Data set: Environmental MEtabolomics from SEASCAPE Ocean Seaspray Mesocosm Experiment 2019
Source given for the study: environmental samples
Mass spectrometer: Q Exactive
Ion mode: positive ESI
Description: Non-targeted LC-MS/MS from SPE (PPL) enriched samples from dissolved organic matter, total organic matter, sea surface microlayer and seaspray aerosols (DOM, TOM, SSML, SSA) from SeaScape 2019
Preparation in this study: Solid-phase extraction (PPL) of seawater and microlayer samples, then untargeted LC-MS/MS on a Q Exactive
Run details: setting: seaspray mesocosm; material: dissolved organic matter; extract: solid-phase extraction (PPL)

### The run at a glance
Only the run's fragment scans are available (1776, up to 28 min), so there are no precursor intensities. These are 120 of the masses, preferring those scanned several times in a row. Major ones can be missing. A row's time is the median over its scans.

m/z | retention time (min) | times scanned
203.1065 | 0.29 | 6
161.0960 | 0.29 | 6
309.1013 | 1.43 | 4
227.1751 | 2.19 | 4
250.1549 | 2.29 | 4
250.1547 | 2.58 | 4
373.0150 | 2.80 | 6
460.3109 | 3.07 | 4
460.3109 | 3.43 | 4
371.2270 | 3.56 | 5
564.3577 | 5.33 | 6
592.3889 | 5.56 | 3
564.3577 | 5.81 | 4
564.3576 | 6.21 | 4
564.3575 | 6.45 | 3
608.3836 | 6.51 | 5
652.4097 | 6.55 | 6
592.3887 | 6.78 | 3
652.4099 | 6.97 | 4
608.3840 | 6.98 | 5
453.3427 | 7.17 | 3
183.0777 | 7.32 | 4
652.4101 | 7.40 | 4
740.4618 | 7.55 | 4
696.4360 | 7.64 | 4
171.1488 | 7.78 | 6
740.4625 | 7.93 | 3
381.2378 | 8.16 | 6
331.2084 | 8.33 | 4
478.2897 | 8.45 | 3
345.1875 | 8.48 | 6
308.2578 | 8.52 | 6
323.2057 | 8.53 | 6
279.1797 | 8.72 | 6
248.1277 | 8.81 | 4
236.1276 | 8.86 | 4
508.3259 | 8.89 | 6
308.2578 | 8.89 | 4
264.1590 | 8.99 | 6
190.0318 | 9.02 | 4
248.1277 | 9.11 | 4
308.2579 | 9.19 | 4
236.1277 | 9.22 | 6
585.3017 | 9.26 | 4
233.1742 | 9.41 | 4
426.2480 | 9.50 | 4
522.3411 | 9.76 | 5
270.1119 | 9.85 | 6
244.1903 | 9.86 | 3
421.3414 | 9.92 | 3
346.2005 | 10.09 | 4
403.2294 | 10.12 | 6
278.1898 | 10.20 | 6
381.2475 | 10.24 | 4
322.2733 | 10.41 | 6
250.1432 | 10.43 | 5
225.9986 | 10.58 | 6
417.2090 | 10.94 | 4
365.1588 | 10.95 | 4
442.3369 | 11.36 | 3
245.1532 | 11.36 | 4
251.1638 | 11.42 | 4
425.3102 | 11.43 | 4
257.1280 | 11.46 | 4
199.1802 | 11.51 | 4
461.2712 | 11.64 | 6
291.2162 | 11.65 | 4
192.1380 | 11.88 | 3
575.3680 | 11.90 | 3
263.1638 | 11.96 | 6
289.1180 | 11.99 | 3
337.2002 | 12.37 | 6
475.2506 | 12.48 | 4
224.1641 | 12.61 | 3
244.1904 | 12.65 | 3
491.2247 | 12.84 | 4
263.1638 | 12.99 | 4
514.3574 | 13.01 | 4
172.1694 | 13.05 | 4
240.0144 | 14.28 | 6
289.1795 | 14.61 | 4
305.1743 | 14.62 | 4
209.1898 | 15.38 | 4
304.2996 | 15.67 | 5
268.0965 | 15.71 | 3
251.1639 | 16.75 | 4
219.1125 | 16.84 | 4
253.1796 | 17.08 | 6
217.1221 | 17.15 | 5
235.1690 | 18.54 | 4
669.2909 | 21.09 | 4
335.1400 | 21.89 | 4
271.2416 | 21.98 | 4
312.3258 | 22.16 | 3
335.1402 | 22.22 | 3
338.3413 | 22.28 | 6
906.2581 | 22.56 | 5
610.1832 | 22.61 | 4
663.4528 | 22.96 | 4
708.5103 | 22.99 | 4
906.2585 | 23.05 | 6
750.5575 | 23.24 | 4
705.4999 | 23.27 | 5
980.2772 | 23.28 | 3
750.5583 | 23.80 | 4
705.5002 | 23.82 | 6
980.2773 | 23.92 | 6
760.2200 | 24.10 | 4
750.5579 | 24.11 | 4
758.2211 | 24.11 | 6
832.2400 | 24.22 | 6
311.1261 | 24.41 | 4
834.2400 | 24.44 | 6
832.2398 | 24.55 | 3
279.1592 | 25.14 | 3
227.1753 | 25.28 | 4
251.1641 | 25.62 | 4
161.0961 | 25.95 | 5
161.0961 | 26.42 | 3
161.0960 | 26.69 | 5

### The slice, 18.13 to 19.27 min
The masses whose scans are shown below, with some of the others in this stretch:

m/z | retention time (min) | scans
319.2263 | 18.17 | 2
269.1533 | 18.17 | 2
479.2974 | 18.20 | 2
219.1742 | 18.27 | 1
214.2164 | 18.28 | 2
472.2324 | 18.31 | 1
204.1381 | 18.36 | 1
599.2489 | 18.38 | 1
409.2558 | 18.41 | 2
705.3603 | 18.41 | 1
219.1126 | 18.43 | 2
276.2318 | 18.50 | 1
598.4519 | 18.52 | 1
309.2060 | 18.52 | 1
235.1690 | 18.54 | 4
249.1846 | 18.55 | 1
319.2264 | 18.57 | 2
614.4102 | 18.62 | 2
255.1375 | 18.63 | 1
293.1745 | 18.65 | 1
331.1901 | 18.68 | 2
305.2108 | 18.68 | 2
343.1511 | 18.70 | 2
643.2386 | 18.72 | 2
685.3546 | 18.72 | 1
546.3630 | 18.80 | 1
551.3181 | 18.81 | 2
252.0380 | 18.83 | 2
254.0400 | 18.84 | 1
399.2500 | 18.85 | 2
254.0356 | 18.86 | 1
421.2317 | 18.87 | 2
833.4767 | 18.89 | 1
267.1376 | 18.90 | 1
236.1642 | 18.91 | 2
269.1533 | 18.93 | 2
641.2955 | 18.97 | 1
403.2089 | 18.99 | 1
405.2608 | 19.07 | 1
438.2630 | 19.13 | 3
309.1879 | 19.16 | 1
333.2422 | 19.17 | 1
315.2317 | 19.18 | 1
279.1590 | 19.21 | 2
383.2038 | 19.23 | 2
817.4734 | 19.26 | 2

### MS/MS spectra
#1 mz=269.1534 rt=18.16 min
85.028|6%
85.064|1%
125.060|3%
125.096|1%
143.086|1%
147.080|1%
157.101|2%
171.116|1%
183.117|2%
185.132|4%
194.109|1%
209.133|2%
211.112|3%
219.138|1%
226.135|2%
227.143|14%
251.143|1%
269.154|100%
Ion formula C18H21O2+; adduct and structure open.
Peak formulas, by exact mass: 269.154 = precursor | 251.143 = C18H19O+ loss of H2O | 227.143 = C16H19O+ loss of C2H2O | 226.135 = C16H18O+• | 219.138 = C14H19O2+ loss of C4H2 | 211.112 = C15H15O+ loss of C3H6O | 209.133 = C16H17+ loss of C2H4O2 | 185.132 = C14H17+ loss of C4H4O2 | 183.117 = C14H15+ loss of C4H6O2 | 171.116 = C13H15+ loss of C5H6O2 | 157.101 = C12H13+ | 147.080 = C10H11O+ | 143.086 = C11H11+ | 125.096 = C8H13O+ | 125.060 = C7H9O2+ | 85.064 = C5H9O+ | 85.028 = C4H5O2+

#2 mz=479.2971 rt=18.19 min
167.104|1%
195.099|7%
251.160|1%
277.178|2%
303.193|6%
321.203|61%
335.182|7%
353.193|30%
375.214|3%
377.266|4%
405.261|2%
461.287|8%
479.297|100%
Likely formula C25H44O7 ([M+Na]+, ion C25H44NaO7+).
Peak formulas, by exact mass: 479.297 = precursor | 461.287 = C25H42NaO6+ loss of H2O | 377.266 = C21H38NaO4+ | 375.214 = C20H32NaO5+ | 353.193 = C17H30NaO6+ | 335.182 = C17H28NaO5+ | 321.203 = C17H30NaO4+ | 303.193 = C17H28NaO3+ | 195.099 = C9H16NaO3+

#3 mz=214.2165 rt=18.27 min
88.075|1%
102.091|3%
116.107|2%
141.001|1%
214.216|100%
Likely formula C13H27NO ([M+H]+, ion C13H28NO+). Class: Fatty Acyls.
Chance of each structure for C13H27NO [M+H]+: N-methyldodecanamide, CCCCCCCCCCCC(=O)NC 19% | Tridecanamide, CCCCCCCCCCCCC(N)=O 7% | something else 74%
Peak formulas, by exact mass: 214.216 = precursor | 116.107 = C6H14NO+ loss of C7H14 | 102.091 = C5H12NO+ | 88.075 = C4H10NO+

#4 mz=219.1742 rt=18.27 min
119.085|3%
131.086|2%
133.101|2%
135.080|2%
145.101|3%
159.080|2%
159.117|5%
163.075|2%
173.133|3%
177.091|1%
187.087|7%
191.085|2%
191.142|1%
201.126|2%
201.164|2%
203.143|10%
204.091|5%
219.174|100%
Likely formula C15H22O ([M+H]+, ion C15H23O+).
Chance of each structure for C15H22O [M+H]+: alpha-Cyperone, C=C(C)C1C=C2C(C)C(=O)CCC2(C)CC1 22% | C=C(C)C1CCC2(C)CCC(C(C)=O)=C2C1 4% | something else 74%
Peak formulas, by exact mass: 219.174 = precursor | 203.143 = C14H19O+ loss of CH4 | 201.164 = C15H21+ loss of H2O | 191.142 = C13H19O+ loss of C2H4 | 173.133 = C13H17+ loss of C2H6O | 159.117 = C12H15+ loss of C3H8O | 145.101 = C11H13+ loss of C4H10O | 135.080 = C9H11O+ loss of C6H12 | 133.101 = C10H13+ loss of C5H10O | 131.086 = C10H11+ loss of C5H12O | 119.085 = C9H11+

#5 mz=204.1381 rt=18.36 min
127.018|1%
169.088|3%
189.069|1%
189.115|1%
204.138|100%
Ion formula probably C13H18NO+.

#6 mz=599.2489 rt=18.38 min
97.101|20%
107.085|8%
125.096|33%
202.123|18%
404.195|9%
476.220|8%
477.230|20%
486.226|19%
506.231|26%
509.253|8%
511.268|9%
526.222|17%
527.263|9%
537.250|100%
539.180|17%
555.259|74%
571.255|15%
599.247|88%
Likely formula C33H34N4O7 ([M+H]+, ion C33H35N4O7+). A better scan would help confirm this.
Peak formulas, by exact mass: 599.247 = precursor | 571.255 = C32H35N4O6+ loss of CO | 555.259 = C32H35N4O5+ loss of CO2 | 539.180 = C31H27N2O7+ loss of C2H8N2 | 537.250 = C32H33N4O4+ loss of CH2O3 | 527.263 = C31H35N4O4+ loss of C2O3 | 526.222 = C32H32NO6+ loss of CH3N3O | 511.268 = C31H35N4O3+ loss of C2O4 | 509.253 = C31H33N4O3+ loss of C2H2O4 | 506.231 = C31H30N4O3+• | 486.226 = C30H32NO5+ | 477.230 = C32H31NO3+• | 202.123 = C13H16NO+ | 125.096 = C8H13O+ | 107.085 = C8H11+ | 97.101 = C7H13+

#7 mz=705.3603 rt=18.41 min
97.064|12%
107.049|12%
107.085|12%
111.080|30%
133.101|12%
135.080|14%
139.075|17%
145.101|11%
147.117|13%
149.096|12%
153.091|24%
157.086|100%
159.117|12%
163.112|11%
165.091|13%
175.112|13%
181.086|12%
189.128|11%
Small ions: 165.091 C10H13O2+, 163.112 C11H15O+, 159.117 C12H15+, 157.086 C8H13O3+, 153.091 C9H13O2+, 149.096 C10H13O+, 147.117 C11H15+, 145.101 C11H13+, 139.075 C8H11O2+, 135.080 C9H11O+, 133.101 C10H13+, 111.080 C7H11O+, 107.085 C8H11+, 107.049 C7H7O+, 97.064 C6H9O+.

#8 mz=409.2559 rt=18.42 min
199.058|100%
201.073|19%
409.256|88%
Ion formula probably C21H38NaO6+. Another ion of the same compound would help confirm this.
Peak formulas, by exact mass: 409.256 = precursor | 201.073 = C7H14NaO5+ | 199.058 = C7H12NaO5+

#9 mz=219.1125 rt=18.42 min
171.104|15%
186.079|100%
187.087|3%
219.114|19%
Ion formula C12H15N2O2+; adduct and structure open.
Chance of each structure for C12H14N2O2 [M+H]+: 2,2,4-trimethyl-8-nitro-1H-quinoline, CC1=CC(C)(C)Nc2c1cccc2[N+](=O)[O-] 14% | something else 86%
Peak formulas, by exact mass: 219.114 = precursor | 186.079 = C11H10N2O+•

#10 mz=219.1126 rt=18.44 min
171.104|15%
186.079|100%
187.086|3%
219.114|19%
Ion formula C12H15N2O2+; adduct and structure open.
Chance of each structure for C12H14N2O2 [M+H]+: 2,2,4-trimethyl-8-nitro-1H-quinoline, CC1=CC(C)(C)Nc2c1cccc2[N+](=O)[O-] 14% | something else 86%
Peak formulas, by exact mass: 219.114 = precursor | 186.079 = C11H10N2O+•

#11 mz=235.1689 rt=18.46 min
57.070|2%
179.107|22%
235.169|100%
Likely formula C15H22O2 ([M+H]+, ion C15H23O2+). A better scan would help confirm this.
Chance of each structure for C15H22O2 [M+H]+: butyl 4-tert-butylbenzoate, CCCCOC(=O)c1ccc(C(C)(C)C)cc1 12% | CCc1ccc(C(=O)OC(CC)C(C)C)cc1 6% | something else 82%
Peak formulas, by exact mass: 235.169 = precursor | 179.107 = C11H15O2+ loss of C4H8 | 57.070 = C4H9+

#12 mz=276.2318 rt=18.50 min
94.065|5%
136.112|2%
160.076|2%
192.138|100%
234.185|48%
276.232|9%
Likely formula C18H29NO ([M+H]+, ion C18H30NO+).
Chance of each structure for C18H29NO [M+H]+: N-[2,6-di(propan-2-yl)phenyl]hexanamide, CCCCCC(=O)Nc1c(C(C)C)cccc1C(C)C 43% | N-(4-propan-2-ylphenyl)nonanamide, CCCCCCCCC(=O)Nc1ccc(C(C)C)cc1 7% | something else 50%
Peak formulas, by exact mass: 276.232 = precursor | 234.185 = C15H24NO+ loss of C3H6 | 192.138 = C12H18NO+ loss of C6H12 | 94.065 = C6H8N+

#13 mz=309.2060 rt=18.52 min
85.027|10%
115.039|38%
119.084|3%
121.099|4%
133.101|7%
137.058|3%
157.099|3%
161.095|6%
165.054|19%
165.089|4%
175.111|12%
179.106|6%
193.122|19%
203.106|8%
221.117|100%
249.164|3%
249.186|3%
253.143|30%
Likely formula C18H28O4 ([M+H]+, ion C18H29O4+).
Peak formulas, by exact mass: 253.143 = C14H21O4+ loss of C4H8 | 221.117 = C13H17O3+ loss of C5H12O | 193.122 = C12H17O2+ | 179.106 = C11H15O2+ | 175.111 = C12H15O+ | 165.054 = C9H9O3+ | 161.095 = C11H13O+ | 133.101 = C10H13+ | 115.039 = C5H7O3+

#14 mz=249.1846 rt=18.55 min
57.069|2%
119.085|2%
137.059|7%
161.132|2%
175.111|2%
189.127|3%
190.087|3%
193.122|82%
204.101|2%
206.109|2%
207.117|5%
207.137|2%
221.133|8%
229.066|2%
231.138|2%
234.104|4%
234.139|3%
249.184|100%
Likely 3',5'-Bis(tert-butyl)-4'-hydroxyacetophenone, CC(=O)c1cc(C(C)(C)C)c(O)c(C(C)(C)C)c1 (C16H24O2, [M+H]+).
Chance of each structure for C16H24O2 [M+H]+: 3',5'-Bis(tert-butyl)-4'-hydroxyacetophenone, CC(=O)c1cc(C(C)(C)C)c(O)c(C(C)(C)C)c1 78% | 1-(3,5-dibutyl-4-hydroxyphenyl)ethanone, CCCCc1cc(C(C)=O)cc(CCCC)c1O 4% | something else 18%
Peak formulas, by exact mass: 249.184 = precursor | 193.122 = C12H17O2+ from *c1cc(C(C)=O)cc(C(C)(C)C)c1O | 137.059 = C8H9O2+

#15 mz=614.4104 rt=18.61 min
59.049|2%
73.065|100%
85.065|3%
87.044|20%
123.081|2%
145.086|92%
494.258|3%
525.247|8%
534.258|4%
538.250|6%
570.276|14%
Likely formula C29H56O12 ([M+NH4]+, ion C29H60NO12+).
Peak formulas, by exact mass: 145.086 = C7H13O3+ | 87.044 = C4H7O2+ | 73.065 = C4H9O+

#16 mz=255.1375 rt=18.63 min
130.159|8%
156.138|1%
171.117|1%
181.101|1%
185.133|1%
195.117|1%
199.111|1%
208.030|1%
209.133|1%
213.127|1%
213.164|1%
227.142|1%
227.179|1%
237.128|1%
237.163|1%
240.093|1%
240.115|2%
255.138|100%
Ion formula C17H19O2+; adduct and structure open.

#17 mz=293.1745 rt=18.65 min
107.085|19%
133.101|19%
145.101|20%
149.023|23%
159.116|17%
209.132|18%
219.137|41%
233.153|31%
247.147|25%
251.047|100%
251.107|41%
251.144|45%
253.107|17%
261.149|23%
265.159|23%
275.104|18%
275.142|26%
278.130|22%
Ion formula probably C17H25O4+. A better scan would help confirm this.

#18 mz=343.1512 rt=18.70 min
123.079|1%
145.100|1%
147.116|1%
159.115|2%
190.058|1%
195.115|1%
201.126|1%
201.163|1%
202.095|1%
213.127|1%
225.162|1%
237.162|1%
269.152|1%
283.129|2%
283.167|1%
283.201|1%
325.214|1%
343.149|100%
Ion formula probably C18H24NaO5+.
Peak formulas, by exact mass: 343.149 = precursor | 283.129 = C16H20NaO3+ loss of C2H4O2 | 269.152 = C18H21O2+ | 213.127 = C15H17O+ | 202.095 = C11H15NaO2+• | 201.163 = C15H21+ | 201.126 = C14H17O+ | 147.116 = C11H15+ | 145.100 = C11H13+

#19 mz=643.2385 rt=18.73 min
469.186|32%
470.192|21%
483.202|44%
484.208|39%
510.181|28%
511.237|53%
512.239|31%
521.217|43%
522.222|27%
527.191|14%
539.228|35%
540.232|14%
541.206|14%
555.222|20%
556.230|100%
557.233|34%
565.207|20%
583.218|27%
Likely formula C34H34N4O9 ([M+H]+, ion C34H35N4O9+).
Peak formulas, by exact mass: 583.218 = C32H31N4O7+ loss of C2H4O2 | 565.207 = C32H29N4O6+ loss of C2H6O3 | 555.222 = C31H31N4O6+ loss of C3H4O3 | 541.206 = C30H29N4O6+ | 527.191 = C29H27N4O6+ | 522.222 = C28H32N3O7+ | 512.239 = C30H32N4O4+• | 510.181 = C33H24N3O3+ | 470.192 = C24H28N3O7+ | 469.186 = C27H25N4O4+

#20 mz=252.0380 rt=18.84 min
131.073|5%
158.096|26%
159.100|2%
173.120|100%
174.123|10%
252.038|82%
Likely formula C12H14BrN ([M+H]+, ion C12H15BrN+). A better scan would help confirm this.
Chance of each structure for C12H14BrN [M+H]+: 6-bromo-2,2,4-trimethyl-1H-quinoline, CC1=CC(C)(C)Nc2ccc(Br)cc21 25% | 7-bromo-2,2,4-trimethyl-1H-quinoline, CC1=CC(C)(C)Nc2cc(Br)ccc21 9% | 8-bromo-2,2,4-trimethyl-1H-quinoline, CC1=CC(C)(C)Nc2c(Br)cccc21 6% | something else 60%
Peak formulas, by exact mass: 252.038 = precursor | 173.120 = C12H15N+• | 158.096 = C11H12N+ loss of CH3Br

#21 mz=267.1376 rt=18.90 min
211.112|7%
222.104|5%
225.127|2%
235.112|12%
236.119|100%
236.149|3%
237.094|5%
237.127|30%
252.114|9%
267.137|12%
Likely formula C18H18O2 ([M+H]+, ion C18H19O2+).
Peak formulas, by exact mass: 267.137 = precursor | 237.127 = C17H17O+ loss of CH2O | 236.119 = C17H16O+• | 235.112 = C17H15O+ loss of CH4O | 211.112 = C15H15O+ loss of C3H4O

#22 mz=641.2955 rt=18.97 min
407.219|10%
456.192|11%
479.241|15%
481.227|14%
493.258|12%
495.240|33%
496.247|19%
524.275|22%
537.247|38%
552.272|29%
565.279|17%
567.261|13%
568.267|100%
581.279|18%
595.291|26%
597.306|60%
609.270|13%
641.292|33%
Likely formula C36H40N4O7 ([M+H]+, ion C36H41N4O7+). Class: Tetrapyrroles and derivatives.
Chance of each structure for C36H40N4O7 [M+H]+: CCC1c2cc3[nH]c4c(c3C)C(=O)C(O)(C(=O)OC)c4c3nc(cc4[nH]c(cc(n2)C1C)c(C(C)=O)c4C)C(C)C3CCC(=O)OC 4% | CCC1=C(C)C2=CC3=NC(=C(C)C3=CO)C=C3NC(=C(CC(=O)OC)C4=NC(=CC1=N2)C(C)=C4C(=O)OC)C(CCC(=O)OC)C3C 3% | CCC1=C(C)C2=NC1=CC1=NC(=C(CC(=O)OC)C3=NC(=CC4=NC(=C2)C(C(C)O)=C4C)C(C)C3CCC(=O)OC)C(C(=O)O)=C1C (in silico) 3% | something else 90%
Peak formulas, by exact mass: 641.292 = precursor | 609.270 = C35H37N4O6+ loss of CH4O | 597.306 = C35H41N4O5+ loss of CO2 | 595.291 = C35H39N4O5+ loss of CH2O2 | 568.267 = C35H38NO6+ loss of CH3N3O | 567.261 = C35H37NO6+• | 565.279 = C34H37N4O4+ loss of C2H4O3 | 537.247 = C32H33N4O4+ | 496.247 = C32H34NO4+ | 481.227 = C34H29N2O+ | 479.241 = C29H35O6+ | 407.219 = C24H29N3O3+•

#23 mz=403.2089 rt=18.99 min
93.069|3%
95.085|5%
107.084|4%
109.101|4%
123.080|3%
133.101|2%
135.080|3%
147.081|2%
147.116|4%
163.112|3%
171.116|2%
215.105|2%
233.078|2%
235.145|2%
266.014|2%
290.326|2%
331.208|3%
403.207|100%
Ion formula probably C21H32NaO6+.
Peak formulas, by exact mass: 403.207 = precursor | 233.078 = C11H14NaO4+ | 215.105 = C14H15O2+ | 171.116 = C13H15+ | 163.112 = C11H15O+ | 147.116 = C11H15+ | 147.081 = C10H11O+ | 135.080 = C9H11O+ | 133.101 = C10H13+ | 123.080 = C8H11O+ | 109.101 = C8H13+ | 107.084 = C8H11+ | 95.085 = C7H11+ | 93.069 = C7H9+

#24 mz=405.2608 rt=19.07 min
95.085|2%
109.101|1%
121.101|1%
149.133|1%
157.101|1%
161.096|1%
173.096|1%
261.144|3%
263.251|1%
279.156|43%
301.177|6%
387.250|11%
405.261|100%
Tentatively misoprostol, CCCCC(C)(O)CC=CC1C(O)CC(=O)C1CCCCCCC(=O)OC or a related isomer (C22H38O5, [M+Na]+).
Peak formulas, by exact mass: 405.261 = precursor | 387.250 = C22H36NaO4+ loss of H2O | 301.177 = C17H26NaO3+ | 279.156 = C14H24NaO4+

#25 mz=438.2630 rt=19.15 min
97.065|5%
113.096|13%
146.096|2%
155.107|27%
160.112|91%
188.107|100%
Ion formula probably C27H36NO4+.
Peak formulas, by exact mass: 188.107 = C12H14NO+ | 160.112 = C11H14N+ | 155.107 = C9H15O2+ | 113.096 = C7H13O+ | 97.065 = C6H9O+

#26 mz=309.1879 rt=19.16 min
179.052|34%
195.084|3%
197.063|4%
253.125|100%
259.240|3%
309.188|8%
Ion formula probably C18H29O2S+.
Peak formulas, by exact mass: 309.188 = precursor | 253.125 = C14H21O2S+ loss of C4H8 | 179.052 = C10H11OS+

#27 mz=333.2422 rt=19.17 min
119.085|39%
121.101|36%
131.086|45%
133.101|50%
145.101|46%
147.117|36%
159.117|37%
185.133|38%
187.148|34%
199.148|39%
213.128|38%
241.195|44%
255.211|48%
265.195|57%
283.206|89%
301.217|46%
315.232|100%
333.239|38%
Ion formula C21H33O3+; adduct and structure open.
Peak formulas, by exact mass: 333.239 = precursor | 265.195 = C20H25+ | 255.211 = C19H27+ loss of C2H6O3 | 241.195 = C18H25+ loss of C3H8O3 | 199.148 = C15H19+ | 187.148 = C14H19+ | 185.133 = C14H17+ | 159.117 = C12H15+ | 147.117 = C11H15+ | 145.101 = C11H13+ | 133.101 = C10H13+ | 131.086 = C10H11+ | 121.101 = C9H13+ | 119.085 = C9H11+

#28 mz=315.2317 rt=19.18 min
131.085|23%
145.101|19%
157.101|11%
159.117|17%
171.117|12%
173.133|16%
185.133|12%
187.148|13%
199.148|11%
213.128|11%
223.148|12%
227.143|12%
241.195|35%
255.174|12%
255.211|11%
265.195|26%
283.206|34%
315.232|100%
Ion formula C21H31O2+; adduct and structure open.
Peak formulas, by exact mass: 315.232 = precursor | 283.206 = C20H27O+ loss of CH4O | 265.195 = C20H25+ | 255.211 = C19H27+ loss of C2H4O2 | 255.174 = C18H23O+ loss of C3H8O | 241.195 = C18H25+ loss of C3H6O2 | 227.143 = C16H19O+ loss of C5H12O | 213.128 = C15H17O+ | 199.148 = C15H19+ | 187.148 = C14H19+ | 185.133 = C14H17+ | 173.133 = C13H17+ | 171.117 = C13H15+ | 159.117 = C12H15+ | 157.101 = C12H13+ | 145.101 = C11H13+ | 131.085 = C10H11+

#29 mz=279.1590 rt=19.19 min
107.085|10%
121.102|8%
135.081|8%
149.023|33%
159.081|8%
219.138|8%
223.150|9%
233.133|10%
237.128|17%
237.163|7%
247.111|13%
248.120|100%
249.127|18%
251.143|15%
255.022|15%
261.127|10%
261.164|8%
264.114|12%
Ion formula C16H23O4+; adduct and structure open. A better scan would help confirm this.

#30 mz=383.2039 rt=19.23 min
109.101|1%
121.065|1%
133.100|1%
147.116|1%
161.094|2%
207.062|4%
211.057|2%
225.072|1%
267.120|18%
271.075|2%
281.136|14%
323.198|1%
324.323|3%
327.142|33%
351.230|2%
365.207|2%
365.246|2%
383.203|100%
Tentatively Tributyl citrate, CCCCOC(=O)CC(O)(CC(=O)OCCCC)C(=O)OCCCC (C18H32O7, [M+Na]+).
Chance of each structure for C18H32O7 [M+Na]+: Tributyl citrate, CCCCOC(=O)CC(O)(CC(=O)OCCCC)C(=O)OCCCC 65% | tris(2-methylpropyl) 2-hydroxypropane-1,2,3-tricarboxylate, CC(C)COC(=O)CC(O)(CC(=O)OCC(C)C)C(=O)OCC(C)C 18% | something else 17%
Peak formulas, by exact mass: 383.203 = precursor | 327.142 = C14H24NaO7+ loss of C4H8 | 281.136 = C13H22NaO5+ | 267.120 = C12H20NaO5+ | 225.072 = C9H14NaO5+ | 211.057 = C8H12NaO5+ | 207.062 = C9H12NaO4+ | 161.094 = C9H14NaO+ | 109.101 = C8H13+

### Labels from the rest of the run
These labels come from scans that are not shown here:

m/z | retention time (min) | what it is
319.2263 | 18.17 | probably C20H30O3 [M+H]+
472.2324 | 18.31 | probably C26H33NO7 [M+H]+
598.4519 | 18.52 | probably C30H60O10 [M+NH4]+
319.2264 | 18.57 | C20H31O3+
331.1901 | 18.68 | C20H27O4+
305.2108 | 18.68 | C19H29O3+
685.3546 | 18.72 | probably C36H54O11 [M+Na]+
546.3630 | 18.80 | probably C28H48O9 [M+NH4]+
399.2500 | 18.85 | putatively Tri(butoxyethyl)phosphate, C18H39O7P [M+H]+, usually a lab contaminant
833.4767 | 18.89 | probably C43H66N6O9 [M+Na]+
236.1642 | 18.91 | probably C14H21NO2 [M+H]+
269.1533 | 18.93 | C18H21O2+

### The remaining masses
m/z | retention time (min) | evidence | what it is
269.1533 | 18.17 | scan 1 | C18H21O2+
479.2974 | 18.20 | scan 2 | probably C25H44O7 [M+Na]+
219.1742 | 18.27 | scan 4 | probably C15H22O [M+H]+
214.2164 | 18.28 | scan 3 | probably C13H27NO [M+H]+
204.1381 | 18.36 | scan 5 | tentatively C13H18NO+
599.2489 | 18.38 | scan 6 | probably C33H34N4O7 [M+H]+
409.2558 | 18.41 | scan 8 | tentatively C21H38NaO6+
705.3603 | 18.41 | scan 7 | unassigned
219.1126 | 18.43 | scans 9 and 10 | C12H15N2O2+
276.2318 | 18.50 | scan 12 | probably C18H29NO [M+H]+
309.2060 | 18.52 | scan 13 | probably C18H28O4 [M+H]+
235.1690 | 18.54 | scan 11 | probably C15H22O2 [M+H]+
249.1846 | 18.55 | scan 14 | likely 3',5'-Bis(tert-butyl)-4'-hydroxyacetophenone, C16H24O2 [M+H]+, usually a lab contaminant
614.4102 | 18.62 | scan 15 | probably C29H56O12 [M+NH4]+
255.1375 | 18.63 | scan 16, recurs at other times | probably C17H19O2+ (perhaps background, or a peak's tail)
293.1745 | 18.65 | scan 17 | tentatively C17H25O4+
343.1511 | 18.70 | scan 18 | tentatively C18H24NaO5+
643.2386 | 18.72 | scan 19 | probably C34H34N4O9 [M+H]+
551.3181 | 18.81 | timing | probably [M+Na]+ of the molecule that gives 546.3630 (C28H48O9)
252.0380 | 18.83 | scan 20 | probably C12H14BrN [M+H]+
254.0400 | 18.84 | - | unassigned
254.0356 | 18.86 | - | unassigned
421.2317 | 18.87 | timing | probably [M+Na]+ of the molecule that gives 399.2500 (putatively Tri(butoxyethyl)phosphate), usually a lab contaminant
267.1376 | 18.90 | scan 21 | probably C18H18O2 [M+H]+
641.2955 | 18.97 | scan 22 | probably C36H40N4O7 [M+H]+
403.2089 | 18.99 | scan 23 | tentatively C21H32NaO6+
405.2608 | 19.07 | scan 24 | tentatively misoprostol or an isomer, C22H38O5 [M+Na]+
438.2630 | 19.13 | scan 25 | tentatively C27H36NO4+
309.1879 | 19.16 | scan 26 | tentatively C18H29O2S+
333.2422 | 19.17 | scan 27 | C21H33O3+
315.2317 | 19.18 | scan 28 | C21H31O2+
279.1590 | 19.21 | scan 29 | probably C16H23O4+
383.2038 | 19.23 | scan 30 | tentatively Tributyl citrate, C18H32O7 [M+Na]+, usually a lab contaminant
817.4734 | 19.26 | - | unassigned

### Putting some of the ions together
- At 18.80 min, 2 masses probably come from one molecule, C28H48O9: 546.3630 [M+NH4]+ and 551.3181 [M+Na]+.
- At 18.85 min, 2 masses probably come from one molecule, putatively Tri(butoxyethyl)phosphate (C18H39O7P), usually a lab contaminant: 399.2500 [M+H]+ and 421.2317 [M+Na]+.